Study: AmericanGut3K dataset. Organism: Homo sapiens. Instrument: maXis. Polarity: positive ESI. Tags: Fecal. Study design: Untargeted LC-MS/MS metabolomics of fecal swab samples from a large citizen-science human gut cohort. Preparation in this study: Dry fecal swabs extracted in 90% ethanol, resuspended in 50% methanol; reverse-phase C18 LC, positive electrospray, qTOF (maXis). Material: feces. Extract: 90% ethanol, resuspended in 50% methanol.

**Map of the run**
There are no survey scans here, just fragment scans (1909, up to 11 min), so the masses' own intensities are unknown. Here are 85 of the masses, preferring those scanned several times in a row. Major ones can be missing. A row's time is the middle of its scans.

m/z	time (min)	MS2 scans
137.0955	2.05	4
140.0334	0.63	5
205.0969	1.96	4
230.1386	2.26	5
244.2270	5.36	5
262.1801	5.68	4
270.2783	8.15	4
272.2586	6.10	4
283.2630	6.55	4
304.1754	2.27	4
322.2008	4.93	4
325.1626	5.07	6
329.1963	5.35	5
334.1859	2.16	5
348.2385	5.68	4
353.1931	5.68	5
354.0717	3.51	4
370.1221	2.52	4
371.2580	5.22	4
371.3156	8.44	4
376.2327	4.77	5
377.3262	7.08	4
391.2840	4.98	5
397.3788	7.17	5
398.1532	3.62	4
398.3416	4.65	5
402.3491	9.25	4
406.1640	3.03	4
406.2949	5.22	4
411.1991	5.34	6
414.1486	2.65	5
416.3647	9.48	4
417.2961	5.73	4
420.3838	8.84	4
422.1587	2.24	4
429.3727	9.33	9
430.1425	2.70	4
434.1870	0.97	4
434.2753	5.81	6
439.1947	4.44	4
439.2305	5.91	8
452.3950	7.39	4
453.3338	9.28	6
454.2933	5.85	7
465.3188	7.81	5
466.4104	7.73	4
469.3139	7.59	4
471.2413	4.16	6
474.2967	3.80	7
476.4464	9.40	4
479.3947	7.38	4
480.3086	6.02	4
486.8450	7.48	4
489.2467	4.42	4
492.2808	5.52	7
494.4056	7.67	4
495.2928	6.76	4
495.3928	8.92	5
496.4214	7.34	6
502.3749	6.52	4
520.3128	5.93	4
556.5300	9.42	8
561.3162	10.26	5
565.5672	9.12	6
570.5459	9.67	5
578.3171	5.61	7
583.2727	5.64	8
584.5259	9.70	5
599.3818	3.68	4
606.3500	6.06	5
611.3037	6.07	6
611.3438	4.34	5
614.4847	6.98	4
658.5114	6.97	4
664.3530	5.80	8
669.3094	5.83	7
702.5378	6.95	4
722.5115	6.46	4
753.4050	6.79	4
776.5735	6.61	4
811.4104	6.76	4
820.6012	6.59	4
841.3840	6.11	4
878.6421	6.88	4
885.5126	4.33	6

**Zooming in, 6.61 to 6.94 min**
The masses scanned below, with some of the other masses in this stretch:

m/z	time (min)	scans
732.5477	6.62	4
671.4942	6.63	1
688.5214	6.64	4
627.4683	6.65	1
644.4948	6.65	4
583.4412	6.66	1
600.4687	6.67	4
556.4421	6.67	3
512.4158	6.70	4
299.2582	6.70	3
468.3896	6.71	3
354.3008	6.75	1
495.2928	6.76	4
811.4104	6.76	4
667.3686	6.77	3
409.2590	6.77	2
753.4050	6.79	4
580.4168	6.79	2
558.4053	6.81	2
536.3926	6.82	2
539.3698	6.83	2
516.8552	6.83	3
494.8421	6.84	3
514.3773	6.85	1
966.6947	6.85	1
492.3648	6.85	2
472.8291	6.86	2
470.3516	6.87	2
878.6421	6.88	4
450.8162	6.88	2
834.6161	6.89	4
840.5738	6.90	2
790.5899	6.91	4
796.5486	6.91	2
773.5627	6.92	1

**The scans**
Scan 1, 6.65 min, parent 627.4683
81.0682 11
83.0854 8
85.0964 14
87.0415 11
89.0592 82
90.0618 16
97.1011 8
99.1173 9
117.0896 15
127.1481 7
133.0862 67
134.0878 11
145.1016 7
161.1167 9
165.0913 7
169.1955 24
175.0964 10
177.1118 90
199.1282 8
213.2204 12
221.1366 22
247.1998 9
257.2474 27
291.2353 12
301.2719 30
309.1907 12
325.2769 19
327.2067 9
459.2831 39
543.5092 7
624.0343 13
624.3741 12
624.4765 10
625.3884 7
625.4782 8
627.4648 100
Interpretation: C32H67O11+; most likely C32H66O11 as [M+H]+. No structure assigned. (p = 0.93).
Ranked candidates for C32H66O11 [M+H]+:
- CCCCCCCCCCCCOCCOCCOCCOCCOCCOCCOCCOCCOCCOCCO: 46%
- not listed: 54%
Peak assignments:
- m/z 83.0854 C6H11+
- m/z 89.0592 C4H9O2+
- m/z 97.1011 C7H13+
- m/z 99.1173 C7H15+
- m/z 127.1481 C9H19+
- m/z 133.0862 C6H13O3+
- m/z 145.1016 C11H13+
- m/z 161.1167 C8H17O3+
- m/z 165.0913 C10H13O2+
- m/z 169.1955 C12H25+
- m/z 175.0964 C8H15O4+
- m/z 213.2204 C14H29O+
- m/z 221.1366 C10H21O5+
- m/z 257.2474 C16H33O2+
- m/z 301.2719 C18H37O3+
- m/z 309.1907 C14H29O7+
- m/z 627.4648 C32H67O11+ precursor

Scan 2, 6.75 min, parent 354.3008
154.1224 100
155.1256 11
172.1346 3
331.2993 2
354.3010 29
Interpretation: The ion is C21H40NO3+. (p = 0.98).
Peak assignments:
- m/z 154.1224 C9H16NO+
- m/z 354.3010 C21H40NO3+ precursor

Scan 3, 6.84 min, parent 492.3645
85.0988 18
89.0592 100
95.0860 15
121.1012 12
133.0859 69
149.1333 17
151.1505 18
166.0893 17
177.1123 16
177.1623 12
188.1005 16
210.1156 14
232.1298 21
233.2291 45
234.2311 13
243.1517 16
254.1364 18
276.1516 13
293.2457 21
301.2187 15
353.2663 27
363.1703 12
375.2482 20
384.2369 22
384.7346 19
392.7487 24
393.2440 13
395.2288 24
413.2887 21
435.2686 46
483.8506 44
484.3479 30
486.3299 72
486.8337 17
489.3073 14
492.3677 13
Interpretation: Fragments with one fitting formula: 133.0859 C6H13O3+, 121.1012 C9H13+, 95.0860 C7H11+, 89.0592 C4H9O2+. No formula scored well. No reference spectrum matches.

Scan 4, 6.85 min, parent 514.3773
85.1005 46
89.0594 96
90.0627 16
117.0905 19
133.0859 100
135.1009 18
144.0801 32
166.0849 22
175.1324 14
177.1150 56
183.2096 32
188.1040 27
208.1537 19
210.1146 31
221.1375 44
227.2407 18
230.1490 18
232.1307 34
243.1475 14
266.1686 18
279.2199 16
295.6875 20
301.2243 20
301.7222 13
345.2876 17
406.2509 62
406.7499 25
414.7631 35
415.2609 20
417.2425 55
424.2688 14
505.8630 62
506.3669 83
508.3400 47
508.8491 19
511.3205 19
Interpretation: Fragments with one fitting formula: 144.0801 C10H10N+, 135.1009 C6H15O3+, 89.0594 C4H9O2+, 85.1005 C6H13+. No formula scored well. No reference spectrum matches.

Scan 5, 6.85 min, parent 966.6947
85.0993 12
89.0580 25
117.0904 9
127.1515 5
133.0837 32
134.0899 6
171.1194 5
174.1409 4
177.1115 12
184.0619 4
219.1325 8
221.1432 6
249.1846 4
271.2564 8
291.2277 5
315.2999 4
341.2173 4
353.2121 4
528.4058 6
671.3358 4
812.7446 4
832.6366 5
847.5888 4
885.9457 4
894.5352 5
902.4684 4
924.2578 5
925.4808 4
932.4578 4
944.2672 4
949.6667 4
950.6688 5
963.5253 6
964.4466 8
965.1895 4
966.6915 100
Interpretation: Best ion formula, uncertain: C47H100NO18+.

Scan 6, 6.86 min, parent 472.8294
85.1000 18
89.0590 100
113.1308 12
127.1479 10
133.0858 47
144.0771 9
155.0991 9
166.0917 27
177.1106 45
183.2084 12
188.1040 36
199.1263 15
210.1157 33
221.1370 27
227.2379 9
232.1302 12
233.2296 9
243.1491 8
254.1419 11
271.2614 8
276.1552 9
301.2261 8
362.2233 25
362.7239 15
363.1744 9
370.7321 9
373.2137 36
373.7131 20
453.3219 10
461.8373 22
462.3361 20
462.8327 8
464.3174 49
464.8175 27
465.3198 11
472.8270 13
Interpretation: Fragments with one fitting formula: 127.1479 C9H19+, 89.0590 C4H9O2+, 85.1000 C6H13+. No formula scored well. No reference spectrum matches.

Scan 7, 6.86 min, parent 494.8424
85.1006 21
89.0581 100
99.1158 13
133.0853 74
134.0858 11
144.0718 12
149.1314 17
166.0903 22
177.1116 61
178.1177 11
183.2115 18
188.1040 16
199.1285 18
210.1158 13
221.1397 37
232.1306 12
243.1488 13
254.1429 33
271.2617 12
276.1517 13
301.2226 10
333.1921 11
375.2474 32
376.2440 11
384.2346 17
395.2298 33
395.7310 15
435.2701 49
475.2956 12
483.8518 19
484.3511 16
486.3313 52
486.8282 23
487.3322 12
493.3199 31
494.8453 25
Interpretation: Fragments with one fitting formula: 149.1314 C11H17+, 99.1158 C7H15+, 85.1006 C6H13+. No formula scored well. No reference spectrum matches.

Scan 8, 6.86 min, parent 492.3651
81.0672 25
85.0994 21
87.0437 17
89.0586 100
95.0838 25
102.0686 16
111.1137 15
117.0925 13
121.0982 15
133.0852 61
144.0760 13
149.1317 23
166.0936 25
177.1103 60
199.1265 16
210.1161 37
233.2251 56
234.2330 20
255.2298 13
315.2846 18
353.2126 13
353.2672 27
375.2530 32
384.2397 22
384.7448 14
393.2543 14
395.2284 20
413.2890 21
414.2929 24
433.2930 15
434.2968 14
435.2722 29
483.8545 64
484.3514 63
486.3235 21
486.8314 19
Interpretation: Mass differences fit C3H9N to 433.2930. Fragments with one fitting formula: 149.1317 C11H17+, 144.0760 C5H10N3O2+, 89.0586 C4H9O2+, 87.0437 C4H7O2+. No formula scored well. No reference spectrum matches.

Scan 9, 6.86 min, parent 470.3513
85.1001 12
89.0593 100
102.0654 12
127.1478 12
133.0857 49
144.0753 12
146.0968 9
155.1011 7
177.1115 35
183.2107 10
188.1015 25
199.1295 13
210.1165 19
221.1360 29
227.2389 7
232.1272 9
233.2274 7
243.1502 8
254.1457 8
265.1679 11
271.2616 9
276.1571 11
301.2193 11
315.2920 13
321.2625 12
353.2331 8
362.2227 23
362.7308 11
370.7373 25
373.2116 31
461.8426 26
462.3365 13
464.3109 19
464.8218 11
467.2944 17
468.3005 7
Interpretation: Fragments with one fitting formula: 146.0968 C10H12N+, 127.1478 C9H19+, 102.0654 C3H8N3O+, 89.0593 C4H9O2+, 85.1001 C6H13+. No formula scored well. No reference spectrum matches.

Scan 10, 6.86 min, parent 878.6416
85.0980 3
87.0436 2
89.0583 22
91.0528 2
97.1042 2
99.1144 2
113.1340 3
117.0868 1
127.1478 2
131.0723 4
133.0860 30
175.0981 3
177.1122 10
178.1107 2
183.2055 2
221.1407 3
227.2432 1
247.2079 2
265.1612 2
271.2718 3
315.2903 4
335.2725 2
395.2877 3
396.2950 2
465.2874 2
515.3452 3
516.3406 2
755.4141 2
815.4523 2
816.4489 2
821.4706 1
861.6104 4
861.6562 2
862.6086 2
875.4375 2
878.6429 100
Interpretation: C43H92NO16+; most likely C43H88O16 as [M+NH4]+. No structure assigned. (p = 0.75).
Ranked candidates for C43H88O16 [M+NH4]+:
- CCCCCCCCCCCCCOCCOCCOCCOCCOCCOCCOCCOCCOCCOCCOCCOCCOCCOCCOCCO: 48%
- CCCCCCCCCCCCCC(O)COCCOCCOCCOCCOCCOCCOCCOCCOCCOCCOCCOCCOCCOCCO: 4%
- CC(C)CCCCCCCCCCOCCOCCOCCOCCOCCOCCOCCOCCOCCOCCOCCOCCOCCOCCOCCO: 4%
- not listed: 44%
Peak assignments:
- m/z 87.0436 C4H7O2+
- m/z 127.1478 C9H19+
- m/z 133.0860 C6H13O3+
- m/z 221.1407 C13H19NO2+•
- m/z 315.2903 C19H39O3+
- m/z 335.2725 C25H35+
- m/z 396.2950 C19H42NO7+
- m/z 861.6104 C43H89O16+
- m/z 862.6086 C42H88NO16+
- m/z 878.6429 C43H92NO16+ precursor

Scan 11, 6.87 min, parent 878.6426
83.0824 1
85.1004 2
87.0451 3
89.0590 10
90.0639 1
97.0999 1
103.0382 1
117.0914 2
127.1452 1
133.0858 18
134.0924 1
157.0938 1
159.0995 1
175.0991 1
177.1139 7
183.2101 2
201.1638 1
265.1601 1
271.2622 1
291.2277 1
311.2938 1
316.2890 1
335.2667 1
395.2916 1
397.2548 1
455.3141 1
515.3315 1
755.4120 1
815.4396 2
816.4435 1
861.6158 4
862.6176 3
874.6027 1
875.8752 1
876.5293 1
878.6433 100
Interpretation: Best ion formula, uncertain: C43H92NO16+. (p = 0.71).
Peak assignments:
- m/z 85.1004 C6H13+
- m/z 89.0590 C4H9O2+
- m/z 97.0999 C7H13+
- m/z 103.0382 C4H7O3+
- m/z 117.0914 C6H13O2+
- m/z 133.0858 C6H13O3+
- m/z 183.2101 C13H27+
- m/z 201.1638 C15H21+
- m/z 271.2622 C17H35O2+
- m/z 311.2938 C20H39O2+
- m/z 395.2916 C27H39O2+
- m/z 455.3141 C29H43O4+
- m/z 861.6158 C43H89O16+
- m/z 878.6433 C43H92NO16+ precursor

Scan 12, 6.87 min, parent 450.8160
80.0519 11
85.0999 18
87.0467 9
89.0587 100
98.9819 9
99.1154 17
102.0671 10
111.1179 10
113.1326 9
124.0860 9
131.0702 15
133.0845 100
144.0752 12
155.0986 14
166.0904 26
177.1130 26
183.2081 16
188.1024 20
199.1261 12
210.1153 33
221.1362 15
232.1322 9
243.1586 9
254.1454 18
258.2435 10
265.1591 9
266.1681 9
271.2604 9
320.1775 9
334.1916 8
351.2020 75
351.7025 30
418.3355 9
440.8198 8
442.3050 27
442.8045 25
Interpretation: Fragments with one fitting formula: 124.0860 C6H10N3+, 113.1326 C8H17+, 89.0587 C4H9O2+. No formula scored well. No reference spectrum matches.

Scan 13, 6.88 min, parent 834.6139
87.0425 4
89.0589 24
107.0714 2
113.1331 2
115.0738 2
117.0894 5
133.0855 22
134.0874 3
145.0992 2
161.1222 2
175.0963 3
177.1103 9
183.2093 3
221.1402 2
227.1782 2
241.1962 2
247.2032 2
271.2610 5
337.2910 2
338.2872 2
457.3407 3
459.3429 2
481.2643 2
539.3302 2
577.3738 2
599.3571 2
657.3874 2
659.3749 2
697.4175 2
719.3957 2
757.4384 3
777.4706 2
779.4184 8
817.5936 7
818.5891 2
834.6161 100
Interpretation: Best ion formula, uncertain: C41H88NO15+. A better scan would help confirm this. (p = 0.73).
Ranked candidates for C41H84O15 [M+NH4]+:
- CCCCCCCCCCCCCOCCOCCOCCOCCOCCOCCOCCOCCOCCOCCOCCOCCOCCOCCO: 19%
- not listed: 81%
Peak assignments:
- m/z 89.0589 C4H9O2+
- m/z 113.1331 C8H17+
- m/z 133.0855 C6H13O3+
- m/z 175.0963 C8H15O4+
- m/z 183.2093 C13H27+
- m/z 227.1782 C17H23+
- m/z 271.2610 C17H35O2+
- m/z 834.6161 C41H88NO15+ precursor

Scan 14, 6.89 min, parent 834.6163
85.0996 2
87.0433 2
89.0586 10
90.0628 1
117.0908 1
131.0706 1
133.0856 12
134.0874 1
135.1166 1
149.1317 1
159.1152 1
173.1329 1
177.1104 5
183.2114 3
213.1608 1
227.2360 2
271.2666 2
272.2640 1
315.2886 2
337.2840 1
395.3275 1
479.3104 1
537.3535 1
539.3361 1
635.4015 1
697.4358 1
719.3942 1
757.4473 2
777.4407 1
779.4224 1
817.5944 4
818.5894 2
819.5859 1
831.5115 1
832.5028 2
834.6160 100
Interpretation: Best ion formula, uncertain: C41H88NO15+. A better scan would help confirm this. (p = 0.73).
Ranked candidates for C41H84O15 [M+NH4]+:
- CCCCCCCCCCCCCOCCOCCOCCOCCOCCOCCOCCOCCOCCOCCOCCOCCOCCOCCO: 19%
- not listed: 81%
Peak assignments:
- m/z 87.0433 C4H7O2+
- m/z 89.0586 C4H9O2+
- m/z 117.0908 C6H13O2+
- m/z 131.0706 C6H11O3+
- m/z 133.0856 C6H13O3+
- m/z 135.1166 C10H15+
- m/z 149.1317 C11H17+
- m/z 173.1329 C13H17+
- m/z 183.2114 C13H27+
- m/z 227.2360 C15H31O+
- m/z 315.2886 C19H39O3+
- m/z 395.3275 C28H43O+
- m/z 834.6160 C41H88NO15+ precursor

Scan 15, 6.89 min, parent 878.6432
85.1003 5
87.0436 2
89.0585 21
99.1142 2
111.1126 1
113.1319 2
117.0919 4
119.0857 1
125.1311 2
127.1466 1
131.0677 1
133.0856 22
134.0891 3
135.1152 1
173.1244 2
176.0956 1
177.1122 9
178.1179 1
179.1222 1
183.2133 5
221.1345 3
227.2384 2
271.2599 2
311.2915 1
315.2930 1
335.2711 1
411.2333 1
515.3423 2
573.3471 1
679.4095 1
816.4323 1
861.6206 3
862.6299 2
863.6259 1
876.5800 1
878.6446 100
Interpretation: C43H92NO16+; most likely C43H88O16 as [M+NH4]+. No structure assigned. A better scan would help confirm this. (p = 0.70).
Ranked candidates for C43H88O16 [M+NH4]+:
- CCCCCCCCCCCCCOCCOCCOCCOCCOCCOCCOCCOCCOCCOCCOCCOCCOCCOCCOCCO: 30%
- CCCCCCCCCCCCCC(O)COCCOCCOCCOCCOCCOCCOCCOCCOCCOCCOCCOCCOCCOCCO: 3%
- not listed: 67%
Peak assignments:
- m/z 85.1003 C6H13+
- m/z 87.0436 C4H7O2+
- m/z 89.0585 C4H9O2+
- m/z 113.1319 C8H17+
- m/z 119.0857 C9H11+
- m/z 133.0856 C6H13O3+
- m/z 335.2711 C25H35+
- m/z 411.2333 C29H31O2+
- m/z 515.3423 C24H51O11+
- m/z 679.4095 C30H63O16+
- m/z 878.6446 C43H92NO16+ precursor

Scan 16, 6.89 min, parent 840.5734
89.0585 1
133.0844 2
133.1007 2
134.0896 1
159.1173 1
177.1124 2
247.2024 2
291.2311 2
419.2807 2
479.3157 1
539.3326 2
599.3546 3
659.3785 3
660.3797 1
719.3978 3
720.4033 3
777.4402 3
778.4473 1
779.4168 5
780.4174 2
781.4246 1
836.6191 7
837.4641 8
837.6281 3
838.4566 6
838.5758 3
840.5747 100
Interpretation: Best ion formula, uncertain: C44H84NNaO10P+. Another ion of the same compound would help confirm this.

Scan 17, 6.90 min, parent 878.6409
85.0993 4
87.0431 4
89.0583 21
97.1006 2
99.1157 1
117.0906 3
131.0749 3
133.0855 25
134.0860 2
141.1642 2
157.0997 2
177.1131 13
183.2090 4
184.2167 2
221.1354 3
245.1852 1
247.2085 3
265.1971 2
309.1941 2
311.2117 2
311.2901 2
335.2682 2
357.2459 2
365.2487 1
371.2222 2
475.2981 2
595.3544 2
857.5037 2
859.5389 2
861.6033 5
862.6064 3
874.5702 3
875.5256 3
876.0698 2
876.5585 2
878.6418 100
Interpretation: Best ion formula, uncertain: C43H92NO16+. A better scan would help confirm this.

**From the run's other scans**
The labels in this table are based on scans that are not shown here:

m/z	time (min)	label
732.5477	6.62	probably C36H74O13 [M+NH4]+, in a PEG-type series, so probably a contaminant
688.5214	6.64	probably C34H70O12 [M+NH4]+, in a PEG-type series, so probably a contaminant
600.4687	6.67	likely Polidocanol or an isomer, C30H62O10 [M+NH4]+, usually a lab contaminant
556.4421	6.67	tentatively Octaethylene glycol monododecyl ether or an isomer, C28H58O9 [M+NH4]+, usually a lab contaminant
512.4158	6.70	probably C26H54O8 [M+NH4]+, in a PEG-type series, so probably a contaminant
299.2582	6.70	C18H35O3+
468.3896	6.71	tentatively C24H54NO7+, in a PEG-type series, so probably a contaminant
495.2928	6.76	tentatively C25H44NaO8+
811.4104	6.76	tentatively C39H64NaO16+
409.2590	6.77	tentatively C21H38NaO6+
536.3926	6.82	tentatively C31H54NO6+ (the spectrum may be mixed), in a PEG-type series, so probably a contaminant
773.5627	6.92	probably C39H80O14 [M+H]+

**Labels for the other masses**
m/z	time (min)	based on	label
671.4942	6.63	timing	probably [M+H]+ of the molecule that gives 688.5214 (C34H70O12), in a PEG-type series, so probably a contaminant
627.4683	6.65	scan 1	probably C32H66O11 [M+H]+
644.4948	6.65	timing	probably [M+NH4]+ of the molecule that gives 627.4683 (C32H66O11)
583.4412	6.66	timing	probably [M+H]+ of the molecule that gives 600.4687 (likely Polidocanol or an isomer), usually a lab contaminant
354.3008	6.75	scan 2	C21H40NO3+
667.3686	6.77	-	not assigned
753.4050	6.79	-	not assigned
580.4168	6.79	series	probably an ethoxylated polymer, one of a series with steps of C2H4O
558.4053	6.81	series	probably an ethoxylated polymer, one of a series with steps of C2H4O
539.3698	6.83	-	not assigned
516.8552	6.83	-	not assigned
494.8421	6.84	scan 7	not assigned
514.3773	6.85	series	probably an ethoxylated polymer, one of a series with steps of C2H4O
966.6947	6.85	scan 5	tentatively C47H100NO18+
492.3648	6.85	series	probably an ethoxylated polymer, one of a series with steps of C2H4O
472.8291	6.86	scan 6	not assigned
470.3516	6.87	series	probably an ethoxylated polymer, one of a series with steps of C2H4O
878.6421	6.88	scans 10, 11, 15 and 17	probably C43H88O16 [M+NH4]+, in a PEG-type series, so probably a contaminant
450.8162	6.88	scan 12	not assigned
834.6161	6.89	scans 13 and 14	tentatively C41H88NO15+, in a PEG-type series, so probably a contaminant
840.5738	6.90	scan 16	tentatively C44H84NNaO10P+
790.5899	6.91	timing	probably [M+NH4]+ of the molecule that gives 773.5627 (C39H80O14)
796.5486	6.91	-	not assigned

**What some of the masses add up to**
- At 6.64 min, 2 masses probably come from one molecule, C34H70O12, in a PEG-type series, so probably a contaminant: 688.5214 [M+NH4]+ and 671.4942 [M+H]+.
- At 6.65 min, 2 masses probably come from one molecule, C32H66O11: 627.4683 [M+H]+ and 644.4948 [M+NH4]+.
- At 6.67 min, 2 masses probably come from one molecule, likely Polidocanol or an isomer (C30H62O10), usually a lab contaminant: 600.4687 [M+NH4]+ and 583.4412 [M+H]+.
- At 6.92 min, 2 masses probably come from one molecule, C39H80O14: 773.5627 [M+H]+ and 790.5899 [M+NH4]+.